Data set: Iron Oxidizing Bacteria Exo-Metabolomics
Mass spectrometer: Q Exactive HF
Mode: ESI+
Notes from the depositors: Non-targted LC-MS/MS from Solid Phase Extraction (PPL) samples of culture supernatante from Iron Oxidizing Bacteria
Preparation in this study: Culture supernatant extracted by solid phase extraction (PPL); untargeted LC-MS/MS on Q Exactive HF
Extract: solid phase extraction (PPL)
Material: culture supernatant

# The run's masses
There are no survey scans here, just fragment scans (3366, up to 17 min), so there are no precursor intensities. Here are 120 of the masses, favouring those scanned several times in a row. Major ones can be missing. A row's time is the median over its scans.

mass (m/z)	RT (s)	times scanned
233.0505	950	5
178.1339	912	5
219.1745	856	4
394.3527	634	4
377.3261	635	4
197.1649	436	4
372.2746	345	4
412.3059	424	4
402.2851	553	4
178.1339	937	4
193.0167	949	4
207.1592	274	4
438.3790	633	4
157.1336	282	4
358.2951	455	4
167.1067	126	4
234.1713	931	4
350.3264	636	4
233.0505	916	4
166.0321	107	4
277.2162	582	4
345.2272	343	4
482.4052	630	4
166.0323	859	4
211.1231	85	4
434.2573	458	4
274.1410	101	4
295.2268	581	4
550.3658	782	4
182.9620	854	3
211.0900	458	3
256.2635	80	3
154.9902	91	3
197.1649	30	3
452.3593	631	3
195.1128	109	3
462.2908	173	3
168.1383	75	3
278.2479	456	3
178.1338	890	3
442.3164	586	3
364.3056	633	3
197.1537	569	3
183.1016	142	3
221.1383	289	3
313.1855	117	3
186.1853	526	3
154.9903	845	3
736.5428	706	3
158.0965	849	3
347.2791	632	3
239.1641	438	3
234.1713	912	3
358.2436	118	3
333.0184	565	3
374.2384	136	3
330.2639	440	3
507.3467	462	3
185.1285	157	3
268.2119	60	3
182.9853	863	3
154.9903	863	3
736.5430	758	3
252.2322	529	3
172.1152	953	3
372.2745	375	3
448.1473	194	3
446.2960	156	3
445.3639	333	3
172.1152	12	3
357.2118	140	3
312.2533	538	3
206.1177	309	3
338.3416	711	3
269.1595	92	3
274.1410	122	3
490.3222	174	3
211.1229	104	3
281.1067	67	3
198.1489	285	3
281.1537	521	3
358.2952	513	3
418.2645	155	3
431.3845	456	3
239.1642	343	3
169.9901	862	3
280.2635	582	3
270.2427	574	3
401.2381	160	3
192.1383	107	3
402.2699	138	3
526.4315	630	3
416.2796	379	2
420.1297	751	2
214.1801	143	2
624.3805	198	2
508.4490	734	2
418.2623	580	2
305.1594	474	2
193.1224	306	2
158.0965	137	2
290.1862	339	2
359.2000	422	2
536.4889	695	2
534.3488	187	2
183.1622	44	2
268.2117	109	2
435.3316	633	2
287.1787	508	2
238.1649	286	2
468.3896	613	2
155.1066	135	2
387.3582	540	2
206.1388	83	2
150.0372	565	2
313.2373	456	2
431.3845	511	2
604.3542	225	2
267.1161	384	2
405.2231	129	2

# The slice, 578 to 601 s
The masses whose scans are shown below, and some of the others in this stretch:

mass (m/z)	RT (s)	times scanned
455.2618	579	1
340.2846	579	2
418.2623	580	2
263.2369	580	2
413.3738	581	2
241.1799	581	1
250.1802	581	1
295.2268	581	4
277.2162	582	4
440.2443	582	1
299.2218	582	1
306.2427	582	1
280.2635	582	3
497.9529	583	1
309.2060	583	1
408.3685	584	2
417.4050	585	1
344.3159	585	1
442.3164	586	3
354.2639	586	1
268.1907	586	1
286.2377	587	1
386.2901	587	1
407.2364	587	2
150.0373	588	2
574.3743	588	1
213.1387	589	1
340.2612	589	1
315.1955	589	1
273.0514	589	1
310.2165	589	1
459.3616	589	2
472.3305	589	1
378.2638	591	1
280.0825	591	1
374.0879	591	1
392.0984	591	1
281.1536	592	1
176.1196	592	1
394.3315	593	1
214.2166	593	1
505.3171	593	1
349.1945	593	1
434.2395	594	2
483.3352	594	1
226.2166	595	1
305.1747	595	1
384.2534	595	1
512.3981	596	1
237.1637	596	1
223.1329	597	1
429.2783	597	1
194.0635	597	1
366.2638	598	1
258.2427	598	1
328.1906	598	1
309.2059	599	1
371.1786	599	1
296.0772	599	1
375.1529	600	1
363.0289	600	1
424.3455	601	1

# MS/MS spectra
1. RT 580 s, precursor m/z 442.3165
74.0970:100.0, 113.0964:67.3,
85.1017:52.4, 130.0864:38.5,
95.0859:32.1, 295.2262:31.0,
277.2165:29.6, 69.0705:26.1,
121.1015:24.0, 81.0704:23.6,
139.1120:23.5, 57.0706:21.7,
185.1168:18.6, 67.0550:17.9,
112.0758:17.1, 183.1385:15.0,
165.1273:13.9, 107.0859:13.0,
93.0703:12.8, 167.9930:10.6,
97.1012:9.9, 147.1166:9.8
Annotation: Tentative composition C24H44NO6+.
Assigned peaks:
- 57.0706 C4H9+
- 67.0550 C5H7+
- 69.0705 C5H9+
- 74.0970 C4H12N+
- 81.0704 C6H9+
- 85.1017 C6H13+
- 93.0703 C7H9+
- 95.0859 C7H11+
- 97.1012 C7H13+
- 107.0859 C8H11+
- 112.0758 C6H10NO+
- 113.0964 C7H13O+
- 121.1015 C9H13+
- 130.0864 C6H12NO2+
- 139.1120 C9H15O+
- 147.1166 C11H15+
- 165.1273 C11H17O+
- 183.1385 C11H19O2+
- 185.1168 C10H17O3+
- 277.2165 C18H29O2+ (loss of C6H15NO4)

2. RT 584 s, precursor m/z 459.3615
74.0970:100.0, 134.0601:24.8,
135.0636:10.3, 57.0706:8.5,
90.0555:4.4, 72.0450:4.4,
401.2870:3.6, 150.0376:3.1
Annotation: Formula candidates: C25H51N2O3S+, score 0.25. Fragments with one fitting formula: 134.0601 C8H8NO+, 74.0970 C4H12N+.

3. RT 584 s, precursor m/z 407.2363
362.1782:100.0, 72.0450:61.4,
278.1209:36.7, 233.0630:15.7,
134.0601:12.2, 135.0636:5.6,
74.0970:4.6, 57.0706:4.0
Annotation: Neutral losses: C2H7N to 362.1782. Fragments with one fitting formula: 134.0601 C8H8NO+, 72.0450 C3H6NO+.

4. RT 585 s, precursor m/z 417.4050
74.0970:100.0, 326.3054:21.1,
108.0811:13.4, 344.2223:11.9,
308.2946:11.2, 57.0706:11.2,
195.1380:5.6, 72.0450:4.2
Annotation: Formula candidates: C24H53N2O3+, score 0.21. Fragments with one fitting formula: 108.0811 C7H10N+, 74.0970 C4H12N+.

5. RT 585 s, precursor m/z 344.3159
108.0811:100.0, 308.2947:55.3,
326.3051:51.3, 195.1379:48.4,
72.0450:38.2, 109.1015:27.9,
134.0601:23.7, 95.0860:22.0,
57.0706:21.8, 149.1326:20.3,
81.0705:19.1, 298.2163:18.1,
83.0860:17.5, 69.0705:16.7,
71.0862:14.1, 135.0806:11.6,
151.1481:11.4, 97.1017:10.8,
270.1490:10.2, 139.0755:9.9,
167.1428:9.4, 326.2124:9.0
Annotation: C20H42NO3+; most likely C20H41NO3 as [M+H]+. No structure assigned.
Assigned peaks:
- 57.0706 C4H9+
- 69.0705 C5H9+
- 71.0862 C5H11+
- 72.0450 C3H6NO+
- 81.0705 C6H9+
- 83.0860 C6H11+
- 95.0860 C7H11+
- 97.1017 C7H13+
- 108.0811 C7H10N+
- 109.1015 C8H13+
- 135.0806 C9H11O+
- 139.0755 C8H11O2+
- 149.1326 C11H17+
- 151.1481 C11H19+
- 167.1428 C11H19O+
- 308.2947 C20H38NO+ (loss of 2 H2O)

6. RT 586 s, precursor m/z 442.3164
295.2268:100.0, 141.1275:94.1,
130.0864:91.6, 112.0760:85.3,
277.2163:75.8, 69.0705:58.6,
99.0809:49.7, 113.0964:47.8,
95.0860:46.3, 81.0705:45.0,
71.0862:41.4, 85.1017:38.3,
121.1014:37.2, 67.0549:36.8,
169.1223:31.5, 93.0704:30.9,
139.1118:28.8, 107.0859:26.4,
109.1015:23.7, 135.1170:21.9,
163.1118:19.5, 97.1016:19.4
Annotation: Tentative composition C24H44NO6+.
Assigned peaks:
- 67.0549 C5H7+
- 69.0705 C5H9+
- 71.0862 C5H11+
- 81.0705 C6H9+
- 85.1017 C6H13+
- 93.0704 C7H9+
- 95.0860 C7H11+
- 97.1016 C7H13+
- 99.0809 C6H11O+
- 107.0859 C8H11+
- 109.1015 C8H13+
- 112.0760 C6H10NO+
- 113.0964 C7H13O+
- 121.1014 C9H13+
- 130.0864 C6H12NO2+
- 135.1170 C10H15+
- 139.1118 C9H15O+
- 141.1275 C9H17O+
- 163.1118 C11H15O+
- 169.1223 C10H17O2+
- 277.2163 C18H29O2+ (loss of C6H15NO4)
- 295.2268 C18H31O3+ (loss of C6H13NO3)

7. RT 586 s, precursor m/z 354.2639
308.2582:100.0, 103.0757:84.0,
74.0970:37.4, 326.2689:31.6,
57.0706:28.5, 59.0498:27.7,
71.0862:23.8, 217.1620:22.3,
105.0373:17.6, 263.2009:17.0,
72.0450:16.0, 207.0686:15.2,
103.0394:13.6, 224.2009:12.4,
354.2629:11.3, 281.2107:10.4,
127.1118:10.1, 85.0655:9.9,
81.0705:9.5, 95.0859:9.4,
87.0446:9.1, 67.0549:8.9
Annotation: Composition C20H36NO4+; not identified further.
Assigned peaks:
- 57.0706 C4H9+
- 59.0498 C3H7O+
- 67.0549 C5H7+
- 71.0862 C5H11+
- 72.0450 C3H6NO+
- 74.0970 C4H12N+
- 81.0705 C6H9+
- 85.0655 C5H9O+
- 87.0446 C4H7O2+
- 95.0859 C7H11+
- 103.0394 C4H7O3+
- 103.0757 C5H11O2+
- 127.1118 C8H15O+
- 224.2009 C14H26NO+ (loss of C6H10O3)
- 263.2009 C17H27O2+ (loss of C3H9NO2)
- 326.2689 C19H36NO3+ (loss of CO)
- 354.2629 C20H36NO4+ (precursor)

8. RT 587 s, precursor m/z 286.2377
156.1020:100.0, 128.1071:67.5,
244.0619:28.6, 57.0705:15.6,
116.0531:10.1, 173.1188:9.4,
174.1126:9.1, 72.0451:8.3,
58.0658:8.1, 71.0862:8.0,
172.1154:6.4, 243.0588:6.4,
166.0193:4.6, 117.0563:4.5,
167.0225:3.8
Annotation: Composition C16H32NO3+; not identified further.
Assigned peaks:
- 57.0705 C4H9+
- 58.0658 C3H8N+
- 71.0862 C5H11+
- 72.0451 C3H6NO+
- 128.1071 C7H14NO+ (loss of C9H18O2)
- 156.1020 C8H14NO2+ (loss of C8H18O)
- 174.1126 C8H16NO3+ (loss of C8H16)

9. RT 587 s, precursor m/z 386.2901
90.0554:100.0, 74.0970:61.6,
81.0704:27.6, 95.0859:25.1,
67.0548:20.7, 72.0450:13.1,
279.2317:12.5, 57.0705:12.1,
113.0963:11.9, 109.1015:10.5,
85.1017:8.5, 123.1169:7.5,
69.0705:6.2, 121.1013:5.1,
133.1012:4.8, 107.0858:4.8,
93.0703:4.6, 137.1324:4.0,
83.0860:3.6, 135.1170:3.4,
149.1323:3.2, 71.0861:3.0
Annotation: C21H40NO5+; most likely C21H39NO5 as [M+H]+. No structure assigned. Likely class: Carboxylic acids and derivatives.
Assigned peaks:
- 57.0705 C4H9+
- 67.0548 C5H7+
- 69.0705 C5H9+
- 72.0450 C3H6NO+
- 74.0970 C4H12N+
- 81.0704 C6H9+
- 85.1017 C6H13+
- 90.0554 C3H8NO2+
- 93.0703 C7H9+
- 95.0859 C7H11+
- 107.0858 C8H11+
- 109.1015 C8H13+
- 113.0963 C7H13O+
- 121.1013 C9H13+
- 123.1169 C9H15+
- 133.1012 C10H13+
- 137.1324 C10H17+
- 279.2317 C18H31O2+ (loss of C3H9NO3)

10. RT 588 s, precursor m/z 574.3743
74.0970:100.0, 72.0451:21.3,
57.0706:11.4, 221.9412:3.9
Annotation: Formula candidates: C33H52NO7+, score 0.18. Fragments with one fitting formula: 74.0970 C4H12N+.

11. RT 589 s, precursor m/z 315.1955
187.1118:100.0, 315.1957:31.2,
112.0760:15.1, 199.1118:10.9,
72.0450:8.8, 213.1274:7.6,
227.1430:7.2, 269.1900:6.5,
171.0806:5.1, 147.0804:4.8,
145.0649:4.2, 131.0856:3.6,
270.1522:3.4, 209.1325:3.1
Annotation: Level 2: 1,4a-dimethyl-9-oxo-7-propan-2-yl-3,4,10,10a-tetrahydro-2H-phenanthrene-1-carboxylic acid | C20H26O3 | [M+H]+ | CC(C)c1ccc2c(c1)C(=O)CC1C(C)(C(=O)O)CCCC21C.
Assigned peaks:
- 131.0856 C10H11+ (loss of C10H16O3)
- 145.0649 C10H9O+ (loss of C10H18O2)
- 147.0804 C10H11O+ (loss of C10H16O2)
- 171.0806 C12H11O+ (loss of C8H16O2)
- 187.1118 C13H15O+ (loss of C7H12O2)
- 199.1118 C14H15O+ (loss of C6H12O2)
- 209.1325 C16H17+ (loss of C4H10O3)
- 213.1274 C15H17O+ (loss of C5H10O2)
- 227.1430 C16H19O+ (loss of C4H8O2)
- 269.1900 C19H25O+ (loss of CH2O2)
- 315.1957 C20H27O3+ (precursor)

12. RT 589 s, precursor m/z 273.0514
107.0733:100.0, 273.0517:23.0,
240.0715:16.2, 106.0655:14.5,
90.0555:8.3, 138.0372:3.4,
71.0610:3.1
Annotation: C14H13N2S2+; most likely C14H12N2S2 as [M+H]+. No structure assigned.
Assigned peaks:
- 106.0655 C7H8N+ (loss of C7H5NS2)
- 107.0733 C7H9N+•
- 240.0715 C14H12N2S+•
- 273.0517 C14H13N2S2+ (precursor)

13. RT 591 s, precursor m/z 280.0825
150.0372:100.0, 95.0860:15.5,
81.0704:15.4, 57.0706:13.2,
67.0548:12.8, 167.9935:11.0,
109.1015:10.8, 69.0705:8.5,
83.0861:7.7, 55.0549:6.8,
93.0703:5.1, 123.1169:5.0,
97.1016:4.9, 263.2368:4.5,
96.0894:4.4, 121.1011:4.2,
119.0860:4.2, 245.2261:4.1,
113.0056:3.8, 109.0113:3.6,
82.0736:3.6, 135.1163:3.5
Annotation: Tentative composition C14H18NOS2+.
Assigned peaks:
- 55.0549 C4H7+
- 57.0706 C4H9+
- 67.0548 C5H7+
- 69.0705 C5H9+
- 81.0704 C6H9+ (loss of C8H9NOS2)
- 83.0861 C6H11+ (loss of C8H7NOS2)
- 93.0703 C7H9+ (loss of C7H9NOS2)
- 95.0860 C7H11+ (loss of C7H7NOS2)
- 97.1016 C7H13+ (loss of C7H5NOS2)
- 109.1015 C8H13+ (loss of C6H5NOS2)
- 119.0860 C9H11+ (loss of C5H7NOS2)
- 121.1011 C9H13+ (loss of C5H5NOS2)
- 123.1169 C9H15+ (loss of C5H3NOS2)
- 150.0372 C8H8NS+ (loss of C6H10OS)
- 167.9935 C7H6NS2+ (loss of C7H12O)

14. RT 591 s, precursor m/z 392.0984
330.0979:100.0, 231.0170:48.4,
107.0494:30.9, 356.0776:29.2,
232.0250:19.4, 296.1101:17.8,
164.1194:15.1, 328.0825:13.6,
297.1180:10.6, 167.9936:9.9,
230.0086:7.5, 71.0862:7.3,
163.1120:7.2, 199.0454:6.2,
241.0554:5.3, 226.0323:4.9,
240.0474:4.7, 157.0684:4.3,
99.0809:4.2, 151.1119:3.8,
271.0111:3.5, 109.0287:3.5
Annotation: Formula candidates: C18H18NO9+, score 0.33; C13H23NNaO9S+, score 0.16. Neutral losses: 2 H2O to 356.0776, CH2O2 + H2O to 328.0825. Fragments with one fitting formula: 163.1120 C11H15O+, 107.0494 C7H7O+, 71.0862 C5H11+.

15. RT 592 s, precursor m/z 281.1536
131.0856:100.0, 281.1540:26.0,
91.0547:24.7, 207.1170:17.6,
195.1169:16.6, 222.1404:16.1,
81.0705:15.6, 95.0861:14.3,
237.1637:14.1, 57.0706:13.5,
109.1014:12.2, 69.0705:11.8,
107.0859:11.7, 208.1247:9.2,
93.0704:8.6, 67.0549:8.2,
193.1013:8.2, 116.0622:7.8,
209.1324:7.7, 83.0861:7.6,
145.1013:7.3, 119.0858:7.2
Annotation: Composition C19H21O2+; not identified further.
Assigned peaks:
- 57.0706 C4H9+
- 67.0549 C5H7+
- 69.0705 C5H9+
- 81.0705 C6H9+
- 83.0861 C6H11+ (loss of C13H10O2)
- 91.0547 C7H7+ (loss of C12H14O2)
- 93.0704 C7H9+ (loss of C12H12O2)
- 95.0861 C7H11+ (loss of C12H10O2)
- 107.0859 C8H11+ (loss of C11H10O2)
- 109.1014 C8H13+ (loss of C11H8O2)
- 119.0858 C9H11+ (loss of C10H10O2)
- 131.0856 C10H11+ (loss of C9H10O2)
- 145.1013 C11H13+ (loss of C8H8O2)
- 193.1013 C15H13+ (loss of C4H8O2)
- 195.1169 C15H15+ (loss of C4H6O2)
- 207.1170 C16H15+ (loss of C3H6O2)
- 209.1324 C16H17+ (loss of C3H4O2)
- 222.1404 C17H18+•
- 237.1637 C18H21+ (loss of CO2)
- 281.1540 C19H21O2+ (precursor)

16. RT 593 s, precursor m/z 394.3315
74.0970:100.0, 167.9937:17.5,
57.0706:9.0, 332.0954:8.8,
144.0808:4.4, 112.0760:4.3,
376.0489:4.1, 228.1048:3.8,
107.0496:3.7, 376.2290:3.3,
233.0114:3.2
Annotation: Composition C24H44NO3+; not identified further.
Assigned peaks:
- 57.0706 C4H9+
- 74.0970 C4H12N+
- 112.0760 C6H10NO+
- 144.0808 C10H10N+

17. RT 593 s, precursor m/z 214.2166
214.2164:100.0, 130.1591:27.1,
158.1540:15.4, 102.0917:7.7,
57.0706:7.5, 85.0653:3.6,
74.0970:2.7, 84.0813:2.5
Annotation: C13H28NO+; most likely C13H27NO as [M+H]+. No structure assigned.
Assigned peaks:
- 57.0706 C4H9+ (loss of C9H19NO)
- 74.0970 C4H12N+ (loss of C9H16O)
- 84.0813 C5H10N+ (loss of C8H18O)
- 85.0653 C5H9O+ (loss of C8H19N)
- 102.0917 C5H12NO+ (loss of C8H16)
- 130.1591 C8H20N+ (loss of C5H8O)
- 158.1540 C9H20NO+ (loss of C4H8)
- 214.2164 C13H28NO+ (precursor)
Structure candidates for C13H27NO [M+H]+, most likely first:
- N,N-dibutylpentanamide, CCCCC(=O)N(CCCC)CCCC (0.17)
- none of these (0.83)

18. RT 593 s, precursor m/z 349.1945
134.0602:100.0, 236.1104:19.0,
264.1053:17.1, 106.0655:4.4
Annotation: Formula C19H28N2O2S ([M+H]+), rings plus double bonds: 7. No structure assigned.
Assigned peaks:
- 106.0655 C7H8N+
- 134.0602 C8H8NO+
- 236.1104 C13H18NOS+ (loss of C6H11NO)
- 264.1053 C14H18NO2S+ (loss of C5H11N)

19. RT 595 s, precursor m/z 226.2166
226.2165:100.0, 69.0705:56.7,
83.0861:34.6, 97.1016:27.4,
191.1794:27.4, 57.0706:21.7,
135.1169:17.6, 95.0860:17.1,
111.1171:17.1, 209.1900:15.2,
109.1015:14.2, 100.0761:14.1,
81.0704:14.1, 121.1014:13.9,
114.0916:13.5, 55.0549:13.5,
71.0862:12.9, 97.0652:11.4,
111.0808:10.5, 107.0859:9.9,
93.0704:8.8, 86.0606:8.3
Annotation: Composition C14H28NO+; not identified further. Likely class: Fatty Acyls.
Assigned peaks:
- 55.0549 C4H7+ (loss of C10H21NO)
- 57.0706 C4H9+ (loss of C10H19NO)
- 69.0705 C5H9+ (loss of C9H19NO)
- 71.0862 C5H11+ (loss of C9H17NO)
- 81.0704 C6H9+ (loss of C8H19NO)
- 83.0861 C6H11+ (loss of C8H17NO)
- 86.0606 C4H8NO+ (loss of C10H20)
- 93.0704 C7H9+
- 95.0860 C7H11+ (loss of C7H17NO)
- 97.0652 C6H9O+ (loss of C8H19N)
- 97.1016 C7H13+ (loss of C7H15NO)
- 100.0761 C5H10NO+ (loss of C9H18)
- 107.0859 C8H11+
- 109.1015 C8H13+ (loss of C6H15NO)
- 111.0808 C7H11O+ (loss of C7H17N)
- 111.1171 C8H15+ (loss of C6H13NO)
- 114.0916 C6H12NO+ (loss of C8H16)
- 121.1014 C9H13+
- 191.1794 C14H23+ (loss of H2O + NH3)
- 209.1900 C14H25O+ (loss of NH3)
- 226.2165 C14H28NO+ (precursor)

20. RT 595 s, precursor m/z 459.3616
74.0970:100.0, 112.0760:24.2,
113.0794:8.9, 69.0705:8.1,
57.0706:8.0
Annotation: Formula candidates: C25H51N2O3S+, score 0.34. Fragments with one fitting formula: 112.0760 C6H10NO+, 74.0970 C4H12N+, 69.0705 C5H9+.

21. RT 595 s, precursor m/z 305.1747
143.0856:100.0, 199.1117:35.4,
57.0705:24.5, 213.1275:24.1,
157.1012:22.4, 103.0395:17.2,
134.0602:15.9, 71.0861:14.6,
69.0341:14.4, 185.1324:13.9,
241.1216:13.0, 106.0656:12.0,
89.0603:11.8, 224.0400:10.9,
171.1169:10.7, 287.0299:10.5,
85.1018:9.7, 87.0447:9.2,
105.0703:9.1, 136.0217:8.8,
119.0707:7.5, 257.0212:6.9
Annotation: C18H25O4+; most likely C18H24O4 as [M+H]+. No structure assigned.
Assigned peaks:
- 57.0705 C4H9+
- 69.0341 C4H5O+
- 71.0861 C5H11+
- 85.1018 C6H13+
- 87.0447 C4H7O2+
- 103.0395 C4H7O3+
- 105.0703 C8H9+
- 119.0707 C5H11O3+ (loss of C13H14O)
- 143.0856 C11H11+ (loss of C7H14O4)
- 157.1012 C12H13+ (loss of C6H12O4)
- 171.1169 C13H15+ (loss of C5H10O4)
- 185.1324 C14H17+ (loss of C4H8O4)
- 199.1117 C14H15O+ (loss of C4H10O3)
- 213.1275 C15H17O+ (loss of C3H8O3)

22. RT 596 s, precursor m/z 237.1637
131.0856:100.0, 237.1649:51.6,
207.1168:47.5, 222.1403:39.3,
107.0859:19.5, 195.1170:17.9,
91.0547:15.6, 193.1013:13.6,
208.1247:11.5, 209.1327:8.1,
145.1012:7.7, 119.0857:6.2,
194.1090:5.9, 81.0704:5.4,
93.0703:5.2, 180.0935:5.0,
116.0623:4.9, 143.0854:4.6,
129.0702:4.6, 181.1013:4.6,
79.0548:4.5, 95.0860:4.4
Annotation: Composition C18H21+; not identified further.
Assigned peaks:
- 79.0548 C6H7+ (loss of C12H14)
- 81.0704 C6H9+ (loss of C12H12)
- 91.0547 C7H7+ (loss of C11H14)
- 93.0703 C7H9+ (loss of C11H12)
- 95.0860 C7H11+ (loss of C11H10)
- 107.0859 C8H11+ (loss of C10H10)
- 119.0857 C9H11+ (loss of C9H10)
- 129.0702 C10H9+ (loss of C8H12)
- 131.0856 C10H11+ (loss of C8H10)
- 143.0854 C11H11+ (loss of C7H10)
- 145.1012 C11H13+ (loss of C7H8)
- 181.1013 C14H13+ (loss of C4H8)
- 193.1013 C15H13+ (loss of C3H8)
- 195.1170 C15H15+ (loss of C3H6)
- 207.1168 C16H15+ (loss of C2H6)
- 208.1247 C16H16+•
- 209.1327 C16H17+ (loss of C2H4)
- 222.1403 C17H18+•
- 237.1649 C18H21+ (precursor)

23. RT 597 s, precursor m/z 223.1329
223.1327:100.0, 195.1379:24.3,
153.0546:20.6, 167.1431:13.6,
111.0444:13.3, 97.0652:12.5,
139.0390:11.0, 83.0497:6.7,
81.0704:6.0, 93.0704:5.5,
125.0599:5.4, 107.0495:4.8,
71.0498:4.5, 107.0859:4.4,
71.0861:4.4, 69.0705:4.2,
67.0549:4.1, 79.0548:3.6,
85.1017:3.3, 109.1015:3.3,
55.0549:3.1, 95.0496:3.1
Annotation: Composition C13H19O3+; not identified further.
Assigned peaks:
- 55.0549 C4H7+ (loss of C9H12O3)
- 67.0549 C5H7+ (loss of C8H12O3)
- 69.0705 C5H9+ (loss of C8H10O3)
- 71.0498 C4H7O+ (loss of C9H12O2)
- 71.0861 C5H11+ (loss of C8H8O3)
- 79.0548 C6H7+ (loss of C7H12O3)
- 81.0704 C6H9+ (loss of C7H10O3)
- 83.0497 C5H7O+ (loss of C8H12O2)
- 85.1017 C6H13+ (loss of C7H6O3)
- 93.0704 C7H9+ (loss of C6H10O3)
- 95.0496 C6H7O+ (loss of C7H12O2)
- 97.0652 C6H9O+ (loss of C7H10O2)
- 107.0495 C7H7O+ (loss of C6H12O2)
- 107.0859 C8H11+ (loss of C5H8O3)
- 109.1015 C8H13+ (loss of C5H6O3)
- 111.0444 C6H7O2+ (loss of C7H12O)
- 125.0599 C7H9O2+ (loss of C6H10O)
- 139.0390 C7H7O3+ (loss of C6H12)
- 153.0546 C8H9O3+ (loss of C5H10)
- 167.1431 C11H19O+ (loss of C2O2)
- 195.1379 C12H19O2+ (loss of CO)
- 223.1327 C13H19O3+ (precursor)

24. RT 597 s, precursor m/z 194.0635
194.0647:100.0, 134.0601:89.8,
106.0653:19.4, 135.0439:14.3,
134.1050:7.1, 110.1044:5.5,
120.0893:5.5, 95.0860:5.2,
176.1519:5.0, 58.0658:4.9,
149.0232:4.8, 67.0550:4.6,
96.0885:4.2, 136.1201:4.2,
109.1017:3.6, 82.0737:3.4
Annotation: Tentative composition C10H12NOS+.
Assigned peaks:
- 58.0658 C3H8N+ (loss of C7H4OS)
- 67.0550 C5H7+ (loss of C5H5NOS)
- 95.0860 C7H11+ (loss of C3HNOS)
- 106.0653 C7H8N+ (loss of C3H4OS)
- 134.0601 C8H8NO+ (loss of C2H4S)
- 194.0647 C10H12NOS+ (precursor)

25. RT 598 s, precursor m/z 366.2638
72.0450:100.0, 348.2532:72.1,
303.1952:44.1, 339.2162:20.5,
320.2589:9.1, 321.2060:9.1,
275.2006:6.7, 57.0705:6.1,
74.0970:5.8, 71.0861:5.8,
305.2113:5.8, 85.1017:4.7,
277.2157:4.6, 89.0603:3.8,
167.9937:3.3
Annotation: Composition C21H36NO4+; not identified further.
Assigned peaks:
- 57.0705 C4H9+
- 71.0861 C5H11+
- 72.0450 C3H6NO+
- 74.0970 C4H12N+
- 85.1017 C6H13+
- 275.2006 C18H27O2+ (loss of C3H9NO2)
- 305.2113 C19H29O3+ (loss of C2H7NO)
- 320.2589 C20H34NO2+ (loss of CH2O2)
- 321.2060 C19H29O4+ (loss of C2H7N)
- 348.2532 C21H34NO3+ (loss of H2O)

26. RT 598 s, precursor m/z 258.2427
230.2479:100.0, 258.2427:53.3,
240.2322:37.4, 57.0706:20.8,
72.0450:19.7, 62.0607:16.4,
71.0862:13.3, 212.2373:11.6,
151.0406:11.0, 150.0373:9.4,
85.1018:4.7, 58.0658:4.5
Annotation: C15H32NO2+; most likely C15H31NO2 as [M+H]+. No structure assigned.
Assigned peaks:
- 57.0706 C4H9+
- 58.0658 C3H8N+
- 62.0607 C2H8NO+ (loss of C13H24O)
- 71.0862 C5H11+ (loss of C10H21NO2)
- 72.0450 C3H6NO+ (loss of C12H26O)
- 85.1018 C6H13+ (loss of C9H19NO2)
- 212.2373 C14H30N+ (loss of CH2O2)
- 230.2479 C14H32NO+ (loss of CO)
- 240.2322 C15H30NO+ (loss of H2O)
- 258.2427 C15H32NO2+ (precursor)
Structure candidates for C15H31NO2 [M+H]+, most likely first:
- CCCCCCCCCCCCN(C=O)CCO (in silico) (0.20)
- none of these (0.80)

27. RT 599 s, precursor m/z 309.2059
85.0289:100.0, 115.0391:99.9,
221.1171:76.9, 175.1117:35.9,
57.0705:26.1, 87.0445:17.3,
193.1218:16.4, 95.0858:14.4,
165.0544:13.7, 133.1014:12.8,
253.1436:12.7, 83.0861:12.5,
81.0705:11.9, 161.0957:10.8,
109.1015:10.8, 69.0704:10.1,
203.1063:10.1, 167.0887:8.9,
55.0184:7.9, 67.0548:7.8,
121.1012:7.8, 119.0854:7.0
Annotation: C18H29O4+; most likely C18H28O4 as [M+H]+. No structure assigned.
Assigned peaks:
- 55.0184 C3H3O+
- 57.0705 C4H9+
- 67.0548 C5H7+
- 69.0704 C5H9+
- 81.0705 C6H9+
- 83.0861 C6H11+
- 85.0289 C4H5O2+
- 87.0445 C4H7O2+
- 95.0858 C7H11+
- 109.1015 C8H13+
- 115.0391 C5H7O3+ (loss of C13H22O)
- 119.0854 C9H11+ (loss of C9H18O4)
- 121.1012 C9H13+ (loss of C9H16O4)
- 133.1014 C10H13+ (loss of C8H16O4)
- 161.0957 C11H13O+ (loss of C7H16O3)
- 165.0544 C9H9O3+ (loss of C9H20O)
- 175.1117 C12H15O+ (loss of C6H14O3)
- 221.1171 C13H17O3+ (loss of C5H12O)
- 253.1436 C14H21O4+ (loss of C4H8)

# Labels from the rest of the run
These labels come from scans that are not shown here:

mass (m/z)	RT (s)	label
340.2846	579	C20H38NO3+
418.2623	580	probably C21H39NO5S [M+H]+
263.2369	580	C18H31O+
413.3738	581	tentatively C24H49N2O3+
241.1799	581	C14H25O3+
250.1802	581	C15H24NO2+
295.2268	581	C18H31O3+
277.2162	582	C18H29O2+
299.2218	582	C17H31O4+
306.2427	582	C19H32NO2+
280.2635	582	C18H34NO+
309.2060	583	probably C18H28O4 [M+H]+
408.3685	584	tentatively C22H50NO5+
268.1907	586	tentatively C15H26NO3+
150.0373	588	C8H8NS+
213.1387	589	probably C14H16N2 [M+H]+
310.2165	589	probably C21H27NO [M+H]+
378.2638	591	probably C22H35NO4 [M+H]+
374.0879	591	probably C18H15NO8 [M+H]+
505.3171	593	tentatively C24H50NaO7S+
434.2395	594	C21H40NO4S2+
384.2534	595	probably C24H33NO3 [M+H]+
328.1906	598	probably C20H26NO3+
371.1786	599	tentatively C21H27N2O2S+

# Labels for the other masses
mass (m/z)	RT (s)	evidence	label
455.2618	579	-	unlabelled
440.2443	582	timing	probably [M+Na]+ of the molecule that gives 418.2623 (C21H39NO5S)
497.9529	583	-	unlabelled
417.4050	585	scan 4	unlabelled
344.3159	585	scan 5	probably C20H41NO3 [M+H]+
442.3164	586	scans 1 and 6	tentatively C24H44NO6+
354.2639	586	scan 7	C20H36NO4+
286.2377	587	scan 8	C16H32NO3+
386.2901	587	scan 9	probably C21H39NO5 [M+H]+
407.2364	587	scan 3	unlabelled
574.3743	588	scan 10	unlabelled
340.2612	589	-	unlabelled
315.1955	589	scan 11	putatively 1,4a-dimethyl-9-oxo-7-propan-2-yl-3,4,10,10a-tetrahydro-2H-phenanthrene-1-carboxylic acid, C20H26O3 [M+H]+
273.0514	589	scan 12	probably C14H12N2S2 [M+H]+
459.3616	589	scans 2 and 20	unlabelled
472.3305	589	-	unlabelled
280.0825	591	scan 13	tentatively C14H18NOS2+
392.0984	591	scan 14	unlabelled
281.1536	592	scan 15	C19H21O2+
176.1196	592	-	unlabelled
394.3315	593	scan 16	C24H44NO3+
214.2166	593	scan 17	probably C13H27NO [M+H]+
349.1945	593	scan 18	probably C19H28N2O2S [M+H]+
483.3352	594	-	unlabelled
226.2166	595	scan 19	C14H28NO+
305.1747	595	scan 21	probably C18H24O4 [M+H]+
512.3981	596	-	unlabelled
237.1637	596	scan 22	C18H21+
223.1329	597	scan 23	C13H19O3+
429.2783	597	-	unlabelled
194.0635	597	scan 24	tentatively C10H12NOS+
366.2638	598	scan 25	C21H36NO4+
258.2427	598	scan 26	probably C15H31NO2 [M+H]+
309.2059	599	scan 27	probably C18H28O4 [M+H]+
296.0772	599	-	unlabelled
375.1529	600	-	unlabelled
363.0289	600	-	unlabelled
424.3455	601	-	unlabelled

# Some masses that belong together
- At 580 s, 2 masses probably come from one molecule, C21H39NO5S: 418.2623 [M+H]+ and 440.2443 [M+Na]+.